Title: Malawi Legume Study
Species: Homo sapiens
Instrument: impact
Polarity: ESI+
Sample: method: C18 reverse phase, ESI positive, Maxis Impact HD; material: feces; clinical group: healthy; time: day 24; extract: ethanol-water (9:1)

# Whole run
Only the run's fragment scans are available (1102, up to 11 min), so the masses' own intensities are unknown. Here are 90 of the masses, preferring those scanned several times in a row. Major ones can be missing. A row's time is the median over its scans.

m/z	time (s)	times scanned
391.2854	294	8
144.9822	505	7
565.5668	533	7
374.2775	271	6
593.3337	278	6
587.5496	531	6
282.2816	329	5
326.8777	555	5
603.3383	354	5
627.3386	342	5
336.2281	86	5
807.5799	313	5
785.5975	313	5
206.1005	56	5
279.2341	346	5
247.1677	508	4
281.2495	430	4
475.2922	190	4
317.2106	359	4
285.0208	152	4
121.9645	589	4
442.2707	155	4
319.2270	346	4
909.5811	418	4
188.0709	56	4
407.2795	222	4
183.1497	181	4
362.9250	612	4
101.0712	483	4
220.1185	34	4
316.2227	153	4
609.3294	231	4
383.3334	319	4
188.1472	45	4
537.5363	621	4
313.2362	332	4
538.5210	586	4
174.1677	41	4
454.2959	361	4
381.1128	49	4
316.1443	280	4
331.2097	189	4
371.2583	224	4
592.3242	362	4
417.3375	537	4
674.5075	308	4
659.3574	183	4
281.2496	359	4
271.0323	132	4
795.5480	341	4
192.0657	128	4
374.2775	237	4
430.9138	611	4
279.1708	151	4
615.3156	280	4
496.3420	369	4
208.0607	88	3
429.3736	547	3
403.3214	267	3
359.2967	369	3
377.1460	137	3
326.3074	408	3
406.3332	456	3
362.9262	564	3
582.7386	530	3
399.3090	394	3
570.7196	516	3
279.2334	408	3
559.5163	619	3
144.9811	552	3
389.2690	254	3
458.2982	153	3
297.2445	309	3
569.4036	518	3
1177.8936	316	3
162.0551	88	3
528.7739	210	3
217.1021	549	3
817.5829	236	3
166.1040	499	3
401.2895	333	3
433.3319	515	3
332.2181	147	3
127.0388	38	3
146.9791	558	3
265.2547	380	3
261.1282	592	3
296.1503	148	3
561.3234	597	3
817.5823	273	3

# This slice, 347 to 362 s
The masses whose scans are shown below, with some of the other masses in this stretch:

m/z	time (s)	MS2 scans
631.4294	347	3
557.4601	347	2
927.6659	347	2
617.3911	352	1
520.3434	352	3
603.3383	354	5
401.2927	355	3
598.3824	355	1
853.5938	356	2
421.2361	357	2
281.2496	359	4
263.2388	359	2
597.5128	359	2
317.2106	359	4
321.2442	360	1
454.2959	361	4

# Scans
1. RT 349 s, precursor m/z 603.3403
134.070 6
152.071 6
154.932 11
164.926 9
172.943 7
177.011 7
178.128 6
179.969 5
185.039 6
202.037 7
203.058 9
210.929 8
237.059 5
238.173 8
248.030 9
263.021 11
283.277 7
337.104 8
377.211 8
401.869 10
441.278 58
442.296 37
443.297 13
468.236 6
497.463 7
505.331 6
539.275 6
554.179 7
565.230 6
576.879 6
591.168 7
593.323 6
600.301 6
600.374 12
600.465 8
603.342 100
Composition C28H52NaO12+; not identified further. This scan alone may not settle the call.

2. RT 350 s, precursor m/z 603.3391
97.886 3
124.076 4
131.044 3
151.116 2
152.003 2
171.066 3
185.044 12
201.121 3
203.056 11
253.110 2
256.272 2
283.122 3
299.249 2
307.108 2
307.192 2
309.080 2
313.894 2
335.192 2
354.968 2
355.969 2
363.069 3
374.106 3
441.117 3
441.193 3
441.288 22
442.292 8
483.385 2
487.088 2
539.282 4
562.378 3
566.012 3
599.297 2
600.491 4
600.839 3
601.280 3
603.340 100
Ion C28H52NaO12+, likely [M+Na]+ of C28H52O12; structure open. This scan alone may not settle the call. Estimated probability 0.90.
Annotated peaks:
- 603.340: precursor
- 441.288: C24H41O7+
- 307.192: C18H27O4+
- 253.110: C13H17O5+
- 203.056: C8H11O6+
- 171.066: C8H11O4+

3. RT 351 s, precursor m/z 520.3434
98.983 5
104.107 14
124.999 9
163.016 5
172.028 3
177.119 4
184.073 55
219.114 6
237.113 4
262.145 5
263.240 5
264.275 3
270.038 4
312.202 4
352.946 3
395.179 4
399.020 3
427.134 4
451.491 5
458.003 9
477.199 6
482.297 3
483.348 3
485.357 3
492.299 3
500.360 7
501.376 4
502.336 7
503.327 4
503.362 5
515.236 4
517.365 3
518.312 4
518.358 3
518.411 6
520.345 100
Tentatively the lipid LPC 18:2 (C26H50NO7P, [M+H]+). Estimated probability 0.57.
Annotated peaks:
- 520.345: precursor
- 262.145: C15H20NO3+
- 237.113: C13H17O4+
- 219.114: C10H20O3P+
- 184.073: C5H15NO4P+
- 163.016: C5H8O4P+
- 124.999: C2H6O4P+
- 104.107: C5H14NO+
- 98.983: H4O4P+

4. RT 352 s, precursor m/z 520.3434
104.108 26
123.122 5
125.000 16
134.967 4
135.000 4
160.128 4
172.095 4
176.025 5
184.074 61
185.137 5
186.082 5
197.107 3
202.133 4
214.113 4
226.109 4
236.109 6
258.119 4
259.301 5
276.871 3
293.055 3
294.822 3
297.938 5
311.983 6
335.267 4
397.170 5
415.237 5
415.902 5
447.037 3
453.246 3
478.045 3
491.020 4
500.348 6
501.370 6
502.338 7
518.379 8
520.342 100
Tentatively the lipid LPC 18:2 (C26H50NO7P, [M+H]+). Estimated probability 0.58.
Annotated peaks:
- 520.342: precursor
- 236.109: C16H14NO+
- 226.109: C11H16NO4+
- 172.095: C8H14NO3+
- 125.000: C2H6O4P+
- 104.108: C5H14NO+

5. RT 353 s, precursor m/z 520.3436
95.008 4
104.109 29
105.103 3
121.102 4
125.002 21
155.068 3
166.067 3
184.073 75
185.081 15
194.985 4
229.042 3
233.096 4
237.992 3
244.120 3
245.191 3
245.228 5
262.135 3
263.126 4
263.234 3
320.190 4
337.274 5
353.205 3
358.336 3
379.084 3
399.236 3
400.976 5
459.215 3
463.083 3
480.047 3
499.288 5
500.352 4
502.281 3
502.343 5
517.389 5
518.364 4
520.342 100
Ion C26H51NO7P+, likely [M+H]+ of C26H50NO7P; structure open. Estimated probability 0.75. Class: Glycerophospholipids.
Annotated peaks:
- 520.342: precursor
- 337.274: C21H37O3+
- 263.234: C18H31O+
- 263.126: C15H19O4+
- 245.228: C18H29+
- 185.081: C9H13O4+
- 184.073: C5H15NO4P+
- 121.102: C9H13+
- 104.109: C5H14NO+

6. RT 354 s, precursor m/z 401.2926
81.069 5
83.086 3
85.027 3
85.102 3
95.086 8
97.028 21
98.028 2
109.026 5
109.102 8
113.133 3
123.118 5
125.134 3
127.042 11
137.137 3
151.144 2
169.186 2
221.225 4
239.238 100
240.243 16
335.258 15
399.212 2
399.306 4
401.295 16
Composition C22H41O6+; not identified further. Estimated probability 0.94.
Annotated peaks:
- 401.295: precursor
- 335.258: C21H35O3+
- 239.238: C16H31O+
- 123.118: C9H15+
- 109.102: C8H13+
- 97.028: C5H5O2+
- 95.086: C7H11+
- 81.069: C6H9+

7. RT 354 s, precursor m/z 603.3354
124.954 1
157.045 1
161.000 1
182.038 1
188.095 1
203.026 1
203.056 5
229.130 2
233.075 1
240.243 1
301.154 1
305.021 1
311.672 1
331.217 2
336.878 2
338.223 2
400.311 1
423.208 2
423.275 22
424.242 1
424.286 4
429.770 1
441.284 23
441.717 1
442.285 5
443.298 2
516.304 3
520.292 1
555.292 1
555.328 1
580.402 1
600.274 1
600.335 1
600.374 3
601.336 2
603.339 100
Tentative composition C28H52NaO12+. Estimated probability 0.53.
Possible structures for C28H52O12 [M+Na]+ (probability):
- CCCCCCCCCCCCCCCC(=O)OCC1OC(CO)(OC2OC(CO)C(O)C(O)C2O)C(O)C1O (0.08)
- CCCCCCCCCCCCCCCC(=O)OCC1OC(OC2(CO)OC(CO)C(O)C2O)C(O)C(O)C1O (0.07)
- alpha,alpha'-Trehalose 6-palmitate, CCCCCCCCCCCCCCCC(=O)OCC1OC(OC2OC(CO)C(O)C(O)C2O)C(O)C(O)C1O (0.05)
- CCCCCCCCCCCCCCCC(=O)OC1C(CO)OC(OC2(CO)OC(CO)C(O)C2O)C(O)C1O (0.03)
- none of these (0.77)
Annotated peaks:
- 423.275: C22H40NaO6+
- 203.056: C8H11O6+

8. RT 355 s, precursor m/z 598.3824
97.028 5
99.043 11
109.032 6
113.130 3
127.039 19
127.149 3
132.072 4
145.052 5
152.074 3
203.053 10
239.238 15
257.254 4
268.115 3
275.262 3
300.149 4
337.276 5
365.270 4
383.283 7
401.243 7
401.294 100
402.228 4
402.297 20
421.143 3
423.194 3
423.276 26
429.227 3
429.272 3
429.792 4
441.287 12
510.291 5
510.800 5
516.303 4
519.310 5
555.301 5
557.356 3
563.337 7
Appears at about the same time as scan 2, and together they fit one molecule, C28H52O12, as [M+Na]+ there and [M+NH4]+ here. The ion is then C28H56NO12+.
Annotated peaks:
- 563.337: C28H51O11+
- 516.303: C22H46NO12+
- 510.291: C23H44NO11+
- 401.243: C17H37O10+
- 239.238: C16H31O+
- 203.053: C8H11O6+
- 127.039: C6H7O3+
- 99.043: C5H7O2+
- 97.028: C5H5O2+

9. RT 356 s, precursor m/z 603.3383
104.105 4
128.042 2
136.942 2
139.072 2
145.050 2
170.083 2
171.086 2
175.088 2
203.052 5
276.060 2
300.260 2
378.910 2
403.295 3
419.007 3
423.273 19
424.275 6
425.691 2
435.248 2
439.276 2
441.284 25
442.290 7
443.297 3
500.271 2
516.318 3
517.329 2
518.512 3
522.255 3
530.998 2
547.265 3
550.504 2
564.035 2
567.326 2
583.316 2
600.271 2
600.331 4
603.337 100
Ion C28H52NaO12+, likely [M+Na]+ of C28H52O12; structure open. This scan alone may not settle the call. Estimated probability 0.91.
Annotated peaks:
- 603.337: precursor
- 517.329: C25H50NaO9+
- 423.273: C22H40NaO6+
- 203.052: C6H12NaO6+
- 145.050: C6H9O4+
- 139.072: C6H12NaO2+

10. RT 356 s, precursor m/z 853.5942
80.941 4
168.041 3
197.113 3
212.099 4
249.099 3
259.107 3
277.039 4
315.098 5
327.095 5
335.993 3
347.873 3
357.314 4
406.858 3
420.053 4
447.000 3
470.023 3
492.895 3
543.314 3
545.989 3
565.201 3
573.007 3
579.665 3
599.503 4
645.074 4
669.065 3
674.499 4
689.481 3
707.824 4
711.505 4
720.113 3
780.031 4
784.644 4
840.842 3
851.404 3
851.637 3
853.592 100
Tentative composition C42H86NaO15+. Another ion of the same compound would help confirm this.

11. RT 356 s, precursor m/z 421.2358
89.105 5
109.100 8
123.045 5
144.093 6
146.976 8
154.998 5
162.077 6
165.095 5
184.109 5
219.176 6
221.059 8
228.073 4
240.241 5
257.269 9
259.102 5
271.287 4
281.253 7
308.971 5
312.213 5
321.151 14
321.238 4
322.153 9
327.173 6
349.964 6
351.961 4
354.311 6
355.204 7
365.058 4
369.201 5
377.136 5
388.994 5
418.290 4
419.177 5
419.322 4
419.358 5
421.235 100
Composition C18H39NaO7P+; not identified further. This scan alone may not settle the call.

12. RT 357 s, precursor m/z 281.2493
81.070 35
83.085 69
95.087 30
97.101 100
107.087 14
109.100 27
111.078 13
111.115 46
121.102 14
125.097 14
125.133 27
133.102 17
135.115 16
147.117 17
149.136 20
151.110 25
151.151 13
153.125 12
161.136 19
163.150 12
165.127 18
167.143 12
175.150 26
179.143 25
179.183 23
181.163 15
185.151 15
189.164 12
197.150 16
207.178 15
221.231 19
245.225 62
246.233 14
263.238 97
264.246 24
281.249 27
Tentatively the lipid FA 18:2 (C18H32O2, [M+H]+). Estimated probability 0.55.
Annotated peaks:
- 281.249: precursor
- 263.238: C18H31O+
- 245.225: C18H29+
- 179.143: C12H19O+
- 167.143: C11H19O+
- 165.127: C11H17O+
- 163.150: C12H19+
- 147.117: C11H15+
- 135.115: C10H15+
- 133.102: C10H13+
- 125.133: C9H17+
- 125.097: C8H13O+
- 121.102: C9H13+
- 109.100: C8H13+
- 107.087: C8H11+
- 97.101: C7H13+
- 95.087: C7H11+
- 83.085: C6H11+
- 81.070: C6H9+

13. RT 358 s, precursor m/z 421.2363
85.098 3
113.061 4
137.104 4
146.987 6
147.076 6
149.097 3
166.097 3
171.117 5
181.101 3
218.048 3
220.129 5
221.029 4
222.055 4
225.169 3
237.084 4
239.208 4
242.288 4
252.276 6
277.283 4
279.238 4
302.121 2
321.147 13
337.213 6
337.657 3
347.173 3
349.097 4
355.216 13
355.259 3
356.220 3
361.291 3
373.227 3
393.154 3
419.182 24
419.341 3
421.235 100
Composition C18H39NaO7P+; not identified further. This scan alone may not settle the call.

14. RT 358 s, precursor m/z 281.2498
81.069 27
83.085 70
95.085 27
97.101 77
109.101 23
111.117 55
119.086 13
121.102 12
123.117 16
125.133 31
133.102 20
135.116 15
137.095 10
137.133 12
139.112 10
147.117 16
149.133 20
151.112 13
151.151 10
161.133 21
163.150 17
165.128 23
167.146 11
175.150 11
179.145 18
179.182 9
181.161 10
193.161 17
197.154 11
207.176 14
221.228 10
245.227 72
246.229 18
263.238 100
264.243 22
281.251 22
Tentatively the lipid FA 18:2 (C18H32O2, [M+H]+). Estimated probability 0.55.
Annotated peaks:
- 281.251: precursor
- 263.238: C18H31O+
- 245.227: C18H29+
- 221.228: C16H29+
- 207.176: C14H23O+
- 197.154: C12H21O2+
- 193.161: C13H21O+
- 181.161: C12H21O+
- 179.145: C12H19O+
- 165.128: C11H17O+
- 163.150: C12H19+
- 151.112: C10H15O+
- 149.133: C11H17+
- 147.117: C11H15+
- 139.112: C9H15O+
- 137.133: C10H17+
- 137.095: C9H13O+
- 135.116: C10H15+
- 133.102: C10H13+
- 125.133: C9H17+
- 123.117: C9H15+
- 121.102: C9H13+
- 119.086: C9H11+
- 111.117: C8H15+
- 109.101: C8H13+
- 97.101: C7H13+
- 95.085: C7H11+
- 83.085: C6H11+
- 81.069: C6H9+

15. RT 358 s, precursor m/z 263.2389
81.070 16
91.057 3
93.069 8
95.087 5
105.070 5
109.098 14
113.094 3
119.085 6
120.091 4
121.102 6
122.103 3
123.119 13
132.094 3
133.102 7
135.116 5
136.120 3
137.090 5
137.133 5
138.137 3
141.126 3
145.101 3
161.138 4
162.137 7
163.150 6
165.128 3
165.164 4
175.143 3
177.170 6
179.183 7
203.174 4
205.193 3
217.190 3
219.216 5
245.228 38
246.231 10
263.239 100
Comes out with scan 12, and the two masses fit one molecule, C18H32O2, as [M+H]+ there and [M+H-H2O]+ here. The ion is then C18H31O+.
Annotated peaks:
- 263.239: precursor
- 245.228: C18H29+
- 205.193: C15H25+
- 165.164: C12H21+
- 165.128: C11H17O+
- 163.150: C12H19+
- 141.126: C9H17O+
- 137.133: C10H17+
- 135.116: C10H15+
- 133.102: C10H13+
- 121.102: C9H13+
- 119.085: C9H11+
- 105.070: C8H9+
- 95.087: C7H11+
- 93.069: C7H9+
- 81.070: C6H9+

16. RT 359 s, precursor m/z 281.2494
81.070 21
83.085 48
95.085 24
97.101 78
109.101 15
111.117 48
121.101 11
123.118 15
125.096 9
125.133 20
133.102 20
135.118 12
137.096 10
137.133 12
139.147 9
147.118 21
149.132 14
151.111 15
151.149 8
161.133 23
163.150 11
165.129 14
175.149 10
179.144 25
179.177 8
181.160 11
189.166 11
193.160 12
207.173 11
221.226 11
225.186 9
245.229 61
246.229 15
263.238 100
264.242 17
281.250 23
Tentatively the lipid FA 18:2 (C18H32O2, [M+H]+). Estimated probability 0.55.
Annotated peaks:
- 281.250: precursor
- 263.238: C18H31O+
- 245.229: C18H29+
- 225.186: C14H25O2+
- 221.226: C16H29+
- 207.173: C14H23O+
- 193.160: C13H21O+
- 181.160: C12H21O+
- 179.144: C12H19O+
- 165.129: C11H17O+
- 163.150: C12H19+
- 151.149: C11H19+
- 151.111: C10H15O+
- 149.132: C11H17+
- 147.118: C11H15+
- 139.147: C10H19+
- 137.133: C10H17+
- 137.096: C9H13O+
- 135.118: C10H15+
- 133.102: C10H13+
- 125.133: C9H17+
- 125.096: C8H13O+
- 123.118: C9H15+
- 121.101: C9H13+
- 111.117: C8H15+
- 109.101: C8H13+
- 97.101: C7H13+
- 95.085: C7H11+
- 83.085: C6H11+
- 81.070: C6H9+

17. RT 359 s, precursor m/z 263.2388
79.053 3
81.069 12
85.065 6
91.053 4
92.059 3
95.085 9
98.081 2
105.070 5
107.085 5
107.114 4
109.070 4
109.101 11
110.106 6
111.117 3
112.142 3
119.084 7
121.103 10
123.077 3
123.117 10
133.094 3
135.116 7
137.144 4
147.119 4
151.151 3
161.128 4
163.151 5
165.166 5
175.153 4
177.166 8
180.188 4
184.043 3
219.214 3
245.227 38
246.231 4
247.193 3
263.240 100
Comes out with scan 12, and together they fit one molecule, C18H32O2, as [M+H]+ there and [M+H-H2O]+ here. The ion is then C18H31O+.
Annotated peaks:
- 263.240: precursor
- 245.227: C18H29+
- 177.166: C13H21+
- 165.166: C12H21+
- 147.119: C11H15+
- 135.116: C10H15+
- 123.117: C9H15+
- 121.103: C9H13+
- 119.084: C9H11+
- 111.117: C8H15+
- 109.101: C8H13+
- 107.085: C8H11+
- 105.070: C8H9+
- 95.085: C7H11+
- 91.053: C7H7+
- 85.065: C5H9O+
- 81.069: C6H9+
- 79.053: C6H7+

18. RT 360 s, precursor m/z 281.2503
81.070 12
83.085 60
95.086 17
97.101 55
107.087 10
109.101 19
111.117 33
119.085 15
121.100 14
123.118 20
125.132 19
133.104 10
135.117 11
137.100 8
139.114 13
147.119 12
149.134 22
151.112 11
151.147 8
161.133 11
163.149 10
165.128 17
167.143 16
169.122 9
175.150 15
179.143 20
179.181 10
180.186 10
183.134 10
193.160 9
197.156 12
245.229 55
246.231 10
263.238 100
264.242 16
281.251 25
Ion C18H33O2+, likely [M+H]+ of C18H32O2; structure open. Estimated probability 0.84. Class: Fatty Acyls.
Annotated peaks:
- 281.251: precursor
- 263.238: C18H31O+
- 245.229: C18H29+
- 197.156: C12H21O2+
- 193.160: C13H21O+
- 179.181: C13H23+
- 179.143: C12H19O+
- 169.122: C10H17O2+
- 167.143: C11H19O+
- 165.128: C11H17O+
- 163.149: C12H19+
- 151.147: C11H19+
- 151.112: C10H15O+
- 149.134: C11H17+
- 147.119: C11H15+
- 135.117: C10H15+
- 125.132: C9H17+
- 123.118: C9H15+
- 121.100: C9H13+
- 119.085: C9H11+
- 111.117: C8H15+
- 109.101: C8H13+
- 107.087: C8H11+
- 97.101: C7H13+
- 95.086: C7H11+
- 83.085: C6H11+
- 81.070: C6H9+

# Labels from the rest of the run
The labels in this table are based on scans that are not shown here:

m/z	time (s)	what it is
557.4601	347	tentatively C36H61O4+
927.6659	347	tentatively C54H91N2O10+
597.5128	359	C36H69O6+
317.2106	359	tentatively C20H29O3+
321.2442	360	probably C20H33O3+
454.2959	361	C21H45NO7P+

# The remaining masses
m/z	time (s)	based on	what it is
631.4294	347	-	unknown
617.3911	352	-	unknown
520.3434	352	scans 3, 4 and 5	tentatively LPC 18:2, C26H50NO7P [M+H]+
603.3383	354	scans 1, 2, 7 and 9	probably C28H52O12 [M+Na]+
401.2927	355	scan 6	C22H41O6+
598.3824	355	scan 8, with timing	probably [M+NH4]+ of the molecule that gives 603.3383 (C28H52O12)
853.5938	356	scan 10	tentatively C42H86NaO15+
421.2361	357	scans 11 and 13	probably C18H39NaO7P+
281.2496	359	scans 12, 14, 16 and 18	tentatively FA 18:2, C18H32O2 [M+H]+
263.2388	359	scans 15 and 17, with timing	probably [M+H-H2O]+ of the molecule that gives 281.2496 (tentatively FA 18:2)

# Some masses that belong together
- At 354 s, 2 masses probably come from one molecule, C28H52O12: 603.3383 [M+Na]+ and 598.3824 [M+NH4]+.
- At 359 s, 2 masses probably come from one molecule, tentatively FA 18:2 (C18H32O2): 281.2496 [M+H]+ and 263.2388 [M+H-H2O]+.